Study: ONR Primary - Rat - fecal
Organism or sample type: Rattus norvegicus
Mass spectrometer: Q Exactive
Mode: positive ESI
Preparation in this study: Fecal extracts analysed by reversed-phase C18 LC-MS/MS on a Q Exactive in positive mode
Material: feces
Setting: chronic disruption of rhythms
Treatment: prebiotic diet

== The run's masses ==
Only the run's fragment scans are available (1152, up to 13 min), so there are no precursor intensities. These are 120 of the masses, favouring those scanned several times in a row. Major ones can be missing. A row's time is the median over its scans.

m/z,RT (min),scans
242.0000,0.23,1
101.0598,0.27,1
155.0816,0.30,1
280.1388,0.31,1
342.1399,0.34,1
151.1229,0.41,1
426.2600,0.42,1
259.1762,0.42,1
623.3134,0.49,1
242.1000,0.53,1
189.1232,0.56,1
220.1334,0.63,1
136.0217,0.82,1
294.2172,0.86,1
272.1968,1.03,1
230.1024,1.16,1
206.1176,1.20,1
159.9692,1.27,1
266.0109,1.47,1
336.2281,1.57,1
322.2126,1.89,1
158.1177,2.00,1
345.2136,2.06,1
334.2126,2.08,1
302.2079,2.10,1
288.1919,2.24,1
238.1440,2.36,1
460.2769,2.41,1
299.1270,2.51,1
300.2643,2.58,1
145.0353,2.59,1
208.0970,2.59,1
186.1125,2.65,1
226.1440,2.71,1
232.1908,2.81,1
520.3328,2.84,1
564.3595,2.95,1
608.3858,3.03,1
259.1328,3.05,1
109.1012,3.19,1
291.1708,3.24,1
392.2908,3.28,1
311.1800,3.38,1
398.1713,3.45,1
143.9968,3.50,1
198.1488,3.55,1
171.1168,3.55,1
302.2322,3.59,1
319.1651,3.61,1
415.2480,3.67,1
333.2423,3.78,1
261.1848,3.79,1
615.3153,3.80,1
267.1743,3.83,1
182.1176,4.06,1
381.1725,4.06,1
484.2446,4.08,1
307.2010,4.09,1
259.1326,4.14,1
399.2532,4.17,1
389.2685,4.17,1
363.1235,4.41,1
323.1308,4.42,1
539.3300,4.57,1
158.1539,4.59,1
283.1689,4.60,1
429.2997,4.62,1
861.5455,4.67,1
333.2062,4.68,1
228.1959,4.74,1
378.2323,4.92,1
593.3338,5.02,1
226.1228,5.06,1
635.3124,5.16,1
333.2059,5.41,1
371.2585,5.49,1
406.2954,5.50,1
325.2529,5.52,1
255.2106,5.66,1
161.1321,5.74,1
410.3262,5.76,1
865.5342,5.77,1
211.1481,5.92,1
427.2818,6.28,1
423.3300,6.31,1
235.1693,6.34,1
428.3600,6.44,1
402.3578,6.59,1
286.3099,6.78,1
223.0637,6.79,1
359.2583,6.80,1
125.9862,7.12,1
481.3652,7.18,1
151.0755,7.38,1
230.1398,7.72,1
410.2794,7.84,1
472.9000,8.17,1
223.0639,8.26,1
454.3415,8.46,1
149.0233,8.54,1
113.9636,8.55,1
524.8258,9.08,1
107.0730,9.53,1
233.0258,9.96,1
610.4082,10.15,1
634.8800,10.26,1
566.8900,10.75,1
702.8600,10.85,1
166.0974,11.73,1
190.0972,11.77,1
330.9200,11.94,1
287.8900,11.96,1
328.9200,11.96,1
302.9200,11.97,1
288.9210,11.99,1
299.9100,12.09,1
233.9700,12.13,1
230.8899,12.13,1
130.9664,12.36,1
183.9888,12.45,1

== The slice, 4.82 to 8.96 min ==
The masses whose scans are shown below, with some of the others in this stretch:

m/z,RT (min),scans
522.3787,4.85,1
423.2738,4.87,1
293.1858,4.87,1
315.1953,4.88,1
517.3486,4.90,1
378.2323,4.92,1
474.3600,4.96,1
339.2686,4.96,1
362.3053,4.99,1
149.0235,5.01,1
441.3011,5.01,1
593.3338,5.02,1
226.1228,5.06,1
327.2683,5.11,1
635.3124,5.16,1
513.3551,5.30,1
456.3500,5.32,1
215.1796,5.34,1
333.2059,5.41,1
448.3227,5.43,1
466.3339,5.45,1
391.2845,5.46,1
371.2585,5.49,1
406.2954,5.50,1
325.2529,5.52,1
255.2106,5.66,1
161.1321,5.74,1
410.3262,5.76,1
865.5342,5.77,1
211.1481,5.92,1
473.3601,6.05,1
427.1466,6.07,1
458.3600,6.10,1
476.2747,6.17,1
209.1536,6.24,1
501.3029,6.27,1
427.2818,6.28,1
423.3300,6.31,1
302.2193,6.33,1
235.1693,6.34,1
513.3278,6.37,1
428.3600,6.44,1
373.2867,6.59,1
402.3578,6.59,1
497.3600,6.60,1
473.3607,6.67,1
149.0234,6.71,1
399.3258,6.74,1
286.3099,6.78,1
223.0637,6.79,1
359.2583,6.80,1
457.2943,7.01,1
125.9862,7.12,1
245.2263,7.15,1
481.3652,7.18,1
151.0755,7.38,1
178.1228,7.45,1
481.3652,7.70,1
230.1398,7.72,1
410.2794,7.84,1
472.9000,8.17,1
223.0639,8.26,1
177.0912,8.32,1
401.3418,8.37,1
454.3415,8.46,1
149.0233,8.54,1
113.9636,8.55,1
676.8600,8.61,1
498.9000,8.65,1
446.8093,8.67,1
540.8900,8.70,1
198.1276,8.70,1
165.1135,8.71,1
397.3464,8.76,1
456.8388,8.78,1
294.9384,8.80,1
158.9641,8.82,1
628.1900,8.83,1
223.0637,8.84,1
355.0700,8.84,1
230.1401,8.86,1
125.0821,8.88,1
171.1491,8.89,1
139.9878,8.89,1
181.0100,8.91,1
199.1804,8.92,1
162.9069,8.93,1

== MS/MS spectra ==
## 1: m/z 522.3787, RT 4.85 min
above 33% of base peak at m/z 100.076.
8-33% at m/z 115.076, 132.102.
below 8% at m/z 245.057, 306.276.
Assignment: Likely formula C30H51NO6 ([M+H]+, ion C30H52NO6+). This scan alone may not settle the call.
Fragment ions: 100.076 C5H10NO+; 115.076 C6H11O2+; 132.102 C6H14NO2+
Structure candidates for C30H51NO6 [M+H]+, most likely first: CC(C)CC(NC(=O)CCC(C)C1CCC2C3C(O)C(O)C4CC(O)CCC4(C)C3CCC12C)C(=O)O (in silico) 0.16; not listed 0.84

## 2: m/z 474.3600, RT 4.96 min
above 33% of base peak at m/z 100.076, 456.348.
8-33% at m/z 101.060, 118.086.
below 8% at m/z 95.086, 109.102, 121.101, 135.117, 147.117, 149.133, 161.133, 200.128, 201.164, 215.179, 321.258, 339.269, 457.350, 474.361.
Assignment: [M+H-H2O]+ of C29H49NO5; a weak lead is Val-UDCA, CC(C)C(NC(=O)CCC(C)C1CCC2C3C(O)CC4CC(O)CCC4(C)C3CCC12C)C(=O)O or something close to it. Class: Steroids and steroid derivatives.
Fragment ions: 100.076 C5H10NO+; 101.060 C5H9O2+; 118.086 C5H12NO2+; 147.117 C11H15+; 200.128 C10H18NO3+; 201.164 C15H21+; 339.269 C24H35O+; 456.348 C29H46NO3+ (H2O lost); 474.361 C29H48NO4+ precursor

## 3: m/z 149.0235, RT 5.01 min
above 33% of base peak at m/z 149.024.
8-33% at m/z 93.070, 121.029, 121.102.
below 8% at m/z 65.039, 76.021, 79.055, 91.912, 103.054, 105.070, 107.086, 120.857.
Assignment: Ion formula C8H5O3+; adduct and structure open.

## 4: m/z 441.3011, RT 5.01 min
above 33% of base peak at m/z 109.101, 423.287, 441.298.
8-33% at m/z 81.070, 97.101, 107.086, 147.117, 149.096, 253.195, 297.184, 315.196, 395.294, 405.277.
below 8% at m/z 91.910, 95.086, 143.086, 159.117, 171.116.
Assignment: Ion formula C28H41O4+; adduct and structure open. This scan alone may not settle the call.
Fragment ions: 81.070 C6H9+; 95.086 C7H11+; 97.101 C7H13+; 107.086 C8H11+; 109.101 C8H13+; 143.086 C11H11+; 147.117 C11H15+; 149.096 C10H13O+; 159.117 C12H15+; 171.116 C13H15+; 253.195 C19H25+; 315.196 C20H27O3+; 395.294 C27H39O2+ (CH2O2 lost); 441.298 C28H41O4+ precursor

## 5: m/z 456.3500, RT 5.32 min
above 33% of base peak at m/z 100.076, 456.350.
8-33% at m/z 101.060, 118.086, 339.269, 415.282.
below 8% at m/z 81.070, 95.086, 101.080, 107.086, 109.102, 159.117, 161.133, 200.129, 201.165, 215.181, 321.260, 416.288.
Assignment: By mass alone: 159.117 C12H15+, 118.086 C5H12NO2+, 107.086 C8H11+, 101.060 C5H9O2+, 100.076 C5H10NO+. Ranked ion formulas (unconfirmed): C26H50NO3S+, score 0.30.

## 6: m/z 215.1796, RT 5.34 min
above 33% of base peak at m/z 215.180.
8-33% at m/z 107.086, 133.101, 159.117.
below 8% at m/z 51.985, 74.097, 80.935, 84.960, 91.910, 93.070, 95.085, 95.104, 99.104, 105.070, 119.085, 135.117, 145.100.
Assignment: Best ion formula, uncertain: C16H23+.
Fragment ions: 93.070 C7H9+; 95.085 C7H11+; 105.070 C8H9+; 107.086 C8H11+; 119.085 C9H11+ (C7H12 lost); 133.101 C10H13+ (C6H10 lost); 135.117 C10H15+ (C6H8 lost); 145.100 C11H13+ (C5H10 lost); 159.117 C12H15+ (C4H8 lost); 215.180 C16H23+ precursor

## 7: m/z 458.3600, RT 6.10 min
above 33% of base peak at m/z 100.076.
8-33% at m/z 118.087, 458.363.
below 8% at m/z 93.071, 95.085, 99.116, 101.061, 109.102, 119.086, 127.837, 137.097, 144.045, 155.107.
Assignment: By mass alone: 118.087 C5H12NO2+, 100.076 C5H10NO+.

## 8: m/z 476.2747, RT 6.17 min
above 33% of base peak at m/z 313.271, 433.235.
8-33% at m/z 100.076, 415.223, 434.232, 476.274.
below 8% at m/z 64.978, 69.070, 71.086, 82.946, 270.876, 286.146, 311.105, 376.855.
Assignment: Ion formula C21H44NNaO7P+; adduct and structure open. This ion alone may not settle the call.

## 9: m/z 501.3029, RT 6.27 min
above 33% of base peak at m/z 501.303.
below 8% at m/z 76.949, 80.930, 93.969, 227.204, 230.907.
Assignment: Best ion formula, uncertain: C24H46NaO9+. This ion alone may not settle the call.

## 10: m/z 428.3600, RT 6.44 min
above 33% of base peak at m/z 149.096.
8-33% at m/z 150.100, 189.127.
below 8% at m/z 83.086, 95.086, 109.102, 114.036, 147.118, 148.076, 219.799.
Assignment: Likely formula C29H46O2 ([M+H]+, ion C29H47O2+). What was isolated is the M+1 isotope of that ion.

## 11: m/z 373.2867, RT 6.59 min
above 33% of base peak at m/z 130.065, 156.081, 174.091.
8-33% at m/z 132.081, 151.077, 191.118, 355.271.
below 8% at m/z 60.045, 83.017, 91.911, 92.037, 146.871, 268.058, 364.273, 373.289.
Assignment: Likely formula C23H36N2O2 ([M+H]+, ion C23H37N2O2+). Class: Indoles and derivatives.
Fragment ions: 60.045 C2H6NO+; 130.065 C9H8N+; 132.081 C9H10N+; 156.081 C11H10N+; 174.091 C11H12NO+; 191.118 C11H15N2O+; 373.289 C23H37N2O2+ precursor
Structure candidates for C23H36N2O2 [M+H]+, most likely first: CCCCCCCCCCCC(=O)NC(CO)Cc1c[nH]c2ccccc12 (in silico) 0.21; not listed 0.79

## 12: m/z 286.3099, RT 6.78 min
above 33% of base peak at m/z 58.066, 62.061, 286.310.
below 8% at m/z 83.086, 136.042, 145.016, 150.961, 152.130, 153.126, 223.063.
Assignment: Best ion formula, uncertain: C18H40NO+.
Fragment ions: 58.066 C3H8N+; 62.061 C2H8NO+; 83.086 C6H11+; 286.310 C18H40NO+ precursor

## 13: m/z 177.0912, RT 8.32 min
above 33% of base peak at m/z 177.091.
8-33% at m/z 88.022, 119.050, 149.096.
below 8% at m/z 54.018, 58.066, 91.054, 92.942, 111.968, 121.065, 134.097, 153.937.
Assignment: Likely formula C11H12O2 ([M+H]+, ion C11H13O2+). This scan alone may not settle the call.
Fragment ions: 91.054 C7H7+ (C4H6O2 lost); 119.050 C8H7O+ (C3H6O lost); 121.065 C8H9O+ (C3H4O lost); 149.096 C10H13O+ (CO lost); 177.091 C11H13O2+ precursor
Structure candidates for C11H12O2 [M+H]+, most likely first: 3-(4-methoxyphenyl)-2-methylprop-2-enal, COc1ccc(C=C(C)C=O)cc1 0.26; 7-Methoxy-3,4-dihydro-1(2H)-naphthalenone, COc1ccc2c(c1)C(=O)CCC2 0.09; not listed 0.65

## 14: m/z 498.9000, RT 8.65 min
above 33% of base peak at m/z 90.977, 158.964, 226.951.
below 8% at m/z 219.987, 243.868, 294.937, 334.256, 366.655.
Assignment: Likely salt cluster ion.

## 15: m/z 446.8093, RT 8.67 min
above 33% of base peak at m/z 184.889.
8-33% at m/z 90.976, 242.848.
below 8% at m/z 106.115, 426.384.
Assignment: Likely inorganic or metal-containing ion.

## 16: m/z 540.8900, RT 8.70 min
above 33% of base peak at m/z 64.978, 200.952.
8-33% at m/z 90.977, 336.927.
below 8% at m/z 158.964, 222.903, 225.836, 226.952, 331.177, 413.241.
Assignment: Likely inorganic or metal-containing ion.

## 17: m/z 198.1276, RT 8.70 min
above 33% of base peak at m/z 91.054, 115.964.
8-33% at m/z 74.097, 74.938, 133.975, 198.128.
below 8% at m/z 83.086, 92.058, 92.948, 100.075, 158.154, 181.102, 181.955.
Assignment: Ion formula C14H16N+; adduct and structure open.

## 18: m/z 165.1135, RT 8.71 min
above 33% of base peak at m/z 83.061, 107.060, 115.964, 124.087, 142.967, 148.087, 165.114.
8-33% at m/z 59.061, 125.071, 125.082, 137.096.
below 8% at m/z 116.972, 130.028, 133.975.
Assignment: Best ion formula, uncertain: C8H13N4+.
Fragment ions: 59.061 C2H7N2+; 83.061 C4H7N2+ (C4H6N2 lost); 107.060 C6H7N2+ (C2H6N2 lost); 124.087 C6H10N3+ (C2H3N lost); 125.082 C5H9N4+ (C3H4 lost); 148.087 C8H10N3+ (NH3 lost); 165.114 C8H13N4+ precursor

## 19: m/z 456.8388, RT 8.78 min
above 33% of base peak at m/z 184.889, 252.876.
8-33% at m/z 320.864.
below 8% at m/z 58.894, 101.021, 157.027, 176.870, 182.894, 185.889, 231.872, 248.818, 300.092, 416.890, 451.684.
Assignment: Likely inorganic or metal-containing ion.

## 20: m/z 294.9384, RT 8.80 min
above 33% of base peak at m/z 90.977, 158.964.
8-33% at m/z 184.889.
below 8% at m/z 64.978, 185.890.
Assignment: Likely salt cluster ion.

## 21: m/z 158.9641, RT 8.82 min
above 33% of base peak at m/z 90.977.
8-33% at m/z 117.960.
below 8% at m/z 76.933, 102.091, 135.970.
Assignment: Likely salt cluster ion.

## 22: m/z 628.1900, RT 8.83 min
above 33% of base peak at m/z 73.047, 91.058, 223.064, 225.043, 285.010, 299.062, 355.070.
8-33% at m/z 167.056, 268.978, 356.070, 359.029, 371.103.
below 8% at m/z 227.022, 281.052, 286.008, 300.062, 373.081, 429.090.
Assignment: Likely siloxane background ion.

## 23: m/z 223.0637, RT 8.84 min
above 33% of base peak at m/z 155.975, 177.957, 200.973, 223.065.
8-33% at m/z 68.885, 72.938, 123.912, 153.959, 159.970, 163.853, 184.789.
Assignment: Likely inorganic or metal-containing ion.

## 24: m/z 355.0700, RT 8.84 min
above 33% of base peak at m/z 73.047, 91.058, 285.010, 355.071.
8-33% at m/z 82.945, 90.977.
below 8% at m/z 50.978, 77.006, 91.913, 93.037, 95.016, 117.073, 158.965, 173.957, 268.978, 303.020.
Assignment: Likely siloxane background ion.

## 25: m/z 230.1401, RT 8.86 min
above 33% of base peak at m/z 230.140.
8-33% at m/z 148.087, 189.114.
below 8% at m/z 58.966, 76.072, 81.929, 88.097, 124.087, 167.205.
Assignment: Ion formula C12H16N5+; adduct and structure open. This scan alone may not settle the call.
Fragment ions: 124.087 C6H10N3+; 148.087 C8H10N3+ (C4H6N2 lost); 189.114 C10H13N4+ (C2H3N lost); 230.140 C12H16N5+ precursor

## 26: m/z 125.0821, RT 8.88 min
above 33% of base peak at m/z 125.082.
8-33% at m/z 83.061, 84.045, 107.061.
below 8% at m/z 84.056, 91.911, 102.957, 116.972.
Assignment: Best ion formula, uncertain: C5H9N4+.

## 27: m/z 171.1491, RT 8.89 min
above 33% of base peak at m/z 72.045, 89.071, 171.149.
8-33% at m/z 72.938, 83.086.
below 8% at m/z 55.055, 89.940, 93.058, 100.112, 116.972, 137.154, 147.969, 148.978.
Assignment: Tentatively 3-Cyclohexyl-1,1-dimethylurea, CN(C)C(=O)NC1CCCCC1 (C9H18N2O, [M+H]+).
Fragment ions: 55.055 C4H7+; 72.045 C3H6NO+ (C6H13N lost); 83.086 C6H11+ (C3H8N2O lost); 89.071 C3H9N2O+ (C6H10 lost); 100.112 C6H14N+ (C3H5NO lost); 171.149 C9H19N2O+ precursor
Structure candidates for C9H18N2O [M+H]+, most likely first: 3-Cyclohexyl-1,1-dimethylurea, CN(C)C(=O)NC1CCCCC1 0.59; not listed 0.41

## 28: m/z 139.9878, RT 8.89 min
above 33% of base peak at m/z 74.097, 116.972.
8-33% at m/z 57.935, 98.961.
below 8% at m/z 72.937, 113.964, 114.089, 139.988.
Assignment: Likely inorganic or metal-containing ion. This scan alone may not settle the call.

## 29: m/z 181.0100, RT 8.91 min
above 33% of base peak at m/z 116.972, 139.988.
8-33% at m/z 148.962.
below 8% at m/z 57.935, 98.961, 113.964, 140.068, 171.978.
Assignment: Likely inorganic or metal-containing ion.

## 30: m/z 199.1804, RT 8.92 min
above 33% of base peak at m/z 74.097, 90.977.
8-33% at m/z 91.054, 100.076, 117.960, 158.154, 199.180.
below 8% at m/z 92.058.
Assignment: Best ion formula, uncertain: C11H23N2O+. Much of the strong signal is not assigned to this ion.

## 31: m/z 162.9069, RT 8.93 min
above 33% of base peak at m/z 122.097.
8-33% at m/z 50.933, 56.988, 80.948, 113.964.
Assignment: Likely inorganic or metal-containing ion. This scan alone may not settle the call.

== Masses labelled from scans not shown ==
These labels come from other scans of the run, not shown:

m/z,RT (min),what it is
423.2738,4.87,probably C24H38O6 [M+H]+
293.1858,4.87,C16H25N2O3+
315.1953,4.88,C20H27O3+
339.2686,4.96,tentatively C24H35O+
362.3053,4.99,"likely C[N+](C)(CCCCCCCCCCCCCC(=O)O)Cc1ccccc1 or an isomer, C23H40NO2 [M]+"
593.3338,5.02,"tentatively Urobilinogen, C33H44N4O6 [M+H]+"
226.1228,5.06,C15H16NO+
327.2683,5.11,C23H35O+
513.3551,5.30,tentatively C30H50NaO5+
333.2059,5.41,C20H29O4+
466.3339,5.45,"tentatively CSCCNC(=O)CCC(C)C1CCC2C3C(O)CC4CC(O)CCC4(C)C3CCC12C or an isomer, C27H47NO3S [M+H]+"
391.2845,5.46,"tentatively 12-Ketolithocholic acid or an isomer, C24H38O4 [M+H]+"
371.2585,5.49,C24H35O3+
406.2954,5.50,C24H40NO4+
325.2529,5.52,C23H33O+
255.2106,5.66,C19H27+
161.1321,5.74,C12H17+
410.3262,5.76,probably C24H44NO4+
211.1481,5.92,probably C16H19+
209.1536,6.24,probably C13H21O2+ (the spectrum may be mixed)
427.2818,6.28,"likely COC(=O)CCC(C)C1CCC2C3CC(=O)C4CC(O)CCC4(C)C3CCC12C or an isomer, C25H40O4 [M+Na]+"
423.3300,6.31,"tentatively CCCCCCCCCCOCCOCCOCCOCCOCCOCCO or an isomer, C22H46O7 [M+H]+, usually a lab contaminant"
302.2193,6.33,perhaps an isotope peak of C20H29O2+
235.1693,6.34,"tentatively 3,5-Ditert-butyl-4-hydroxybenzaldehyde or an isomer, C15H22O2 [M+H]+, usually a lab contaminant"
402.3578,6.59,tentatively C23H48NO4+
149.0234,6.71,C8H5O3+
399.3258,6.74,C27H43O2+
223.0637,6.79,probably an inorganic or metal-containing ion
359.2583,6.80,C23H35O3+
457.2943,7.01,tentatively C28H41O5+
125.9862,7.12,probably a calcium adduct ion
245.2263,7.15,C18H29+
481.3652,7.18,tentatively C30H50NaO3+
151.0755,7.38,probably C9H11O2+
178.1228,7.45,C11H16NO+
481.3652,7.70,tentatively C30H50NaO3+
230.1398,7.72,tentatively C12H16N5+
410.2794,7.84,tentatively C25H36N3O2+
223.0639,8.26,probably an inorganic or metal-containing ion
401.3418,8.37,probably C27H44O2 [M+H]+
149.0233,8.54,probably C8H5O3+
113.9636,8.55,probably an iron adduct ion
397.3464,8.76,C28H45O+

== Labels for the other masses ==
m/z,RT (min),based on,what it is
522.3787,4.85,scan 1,probably C30H51NO6 [M+H]+
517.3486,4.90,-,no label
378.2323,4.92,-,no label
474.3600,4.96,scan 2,"tentatively Val-UDCA or an isomer, C29H49NO5 [M+H-H2O]+"
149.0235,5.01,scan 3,probably C8H5O3+
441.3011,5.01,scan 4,probably C28H41O4+
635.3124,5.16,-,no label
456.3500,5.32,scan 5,no label
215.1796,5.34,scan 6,tentatively C16H23+
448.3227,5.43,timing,probably [M+H-H2O]+ of the molecule that gives 466.3339 (C27H47NO3S)
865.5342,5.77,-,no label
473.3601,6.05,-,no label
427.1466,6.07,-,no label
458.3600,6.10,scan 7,no label
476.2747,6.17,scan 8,probably C21H44NNaO7P+
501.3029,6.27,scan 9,tentatively C24H46NaO9+
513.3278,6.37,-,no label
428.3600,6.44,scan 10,perhaps an isotope peak of C29H47O2+
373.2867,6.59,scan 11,probably C23H36N2O2 [M+H]+
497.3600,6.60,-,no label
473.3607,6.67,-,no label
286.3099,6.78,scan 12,tentatively C18H40NO+
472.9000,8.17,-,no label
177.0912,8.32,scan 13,probably C11H12O2 [M+H]+
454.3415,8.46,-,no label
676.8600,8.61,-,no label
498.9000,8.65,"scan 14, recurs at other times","probably a salt cluster ion (perhaps background, or a peak's tail)"
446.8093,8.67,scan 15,probably an inorganic or metal-containing ion
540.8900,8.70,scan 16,probably an inorganic or metal-containing ion
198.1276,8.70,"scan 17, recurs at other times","probably C14H16N+ (perhaps background, or a peak's tail)"
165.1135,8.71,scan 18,tentatively C8H13N4+
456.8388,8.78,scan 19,probably an inorganic or metal-containing ion
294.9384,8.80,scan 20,probably a salt cluster ion
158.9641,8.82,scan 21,probably a salt cluster ion
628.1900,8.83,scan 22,probably a siloxane background ion
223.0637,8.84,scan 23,probably an inorganic or metal-containing ion
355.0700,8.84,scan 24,probably a siloxane background ion
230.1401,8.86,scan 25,probably C12H16N5+
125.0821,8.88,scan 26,tentatively C5H9N4+
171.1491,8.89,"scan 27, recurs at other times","tentatively 3-Cyclohexyl-1,1-dimethylurea, C9H18N2O [M+H]+ (perhaps background, or a peak's tail)"
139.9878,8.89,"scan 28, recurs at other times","probably an inorganic or metal-containing ion (perhaps background, or a peak's tail)"
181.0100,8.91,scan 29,probably an inorganic or metal-containing ion
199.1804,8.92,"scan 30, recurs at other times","tentatively C11H23N2O+ (the spectrum may be mixed) (perhaps background, or a peak's tail)"
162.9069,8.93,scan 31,probably an inorganic or metal-containing ion

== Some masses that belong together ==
- At 5.45 min, 2 masses probably come from one molecule, tentatively CSCCNC(=O)CCC(C)C1CCC2C3C(O)CC4CC(O)CCC4(C)C3CCC12C or an isomer (C27H47NO3S): 466.3339 [M+H]+ and 448.3227 [M+H-H2O]+.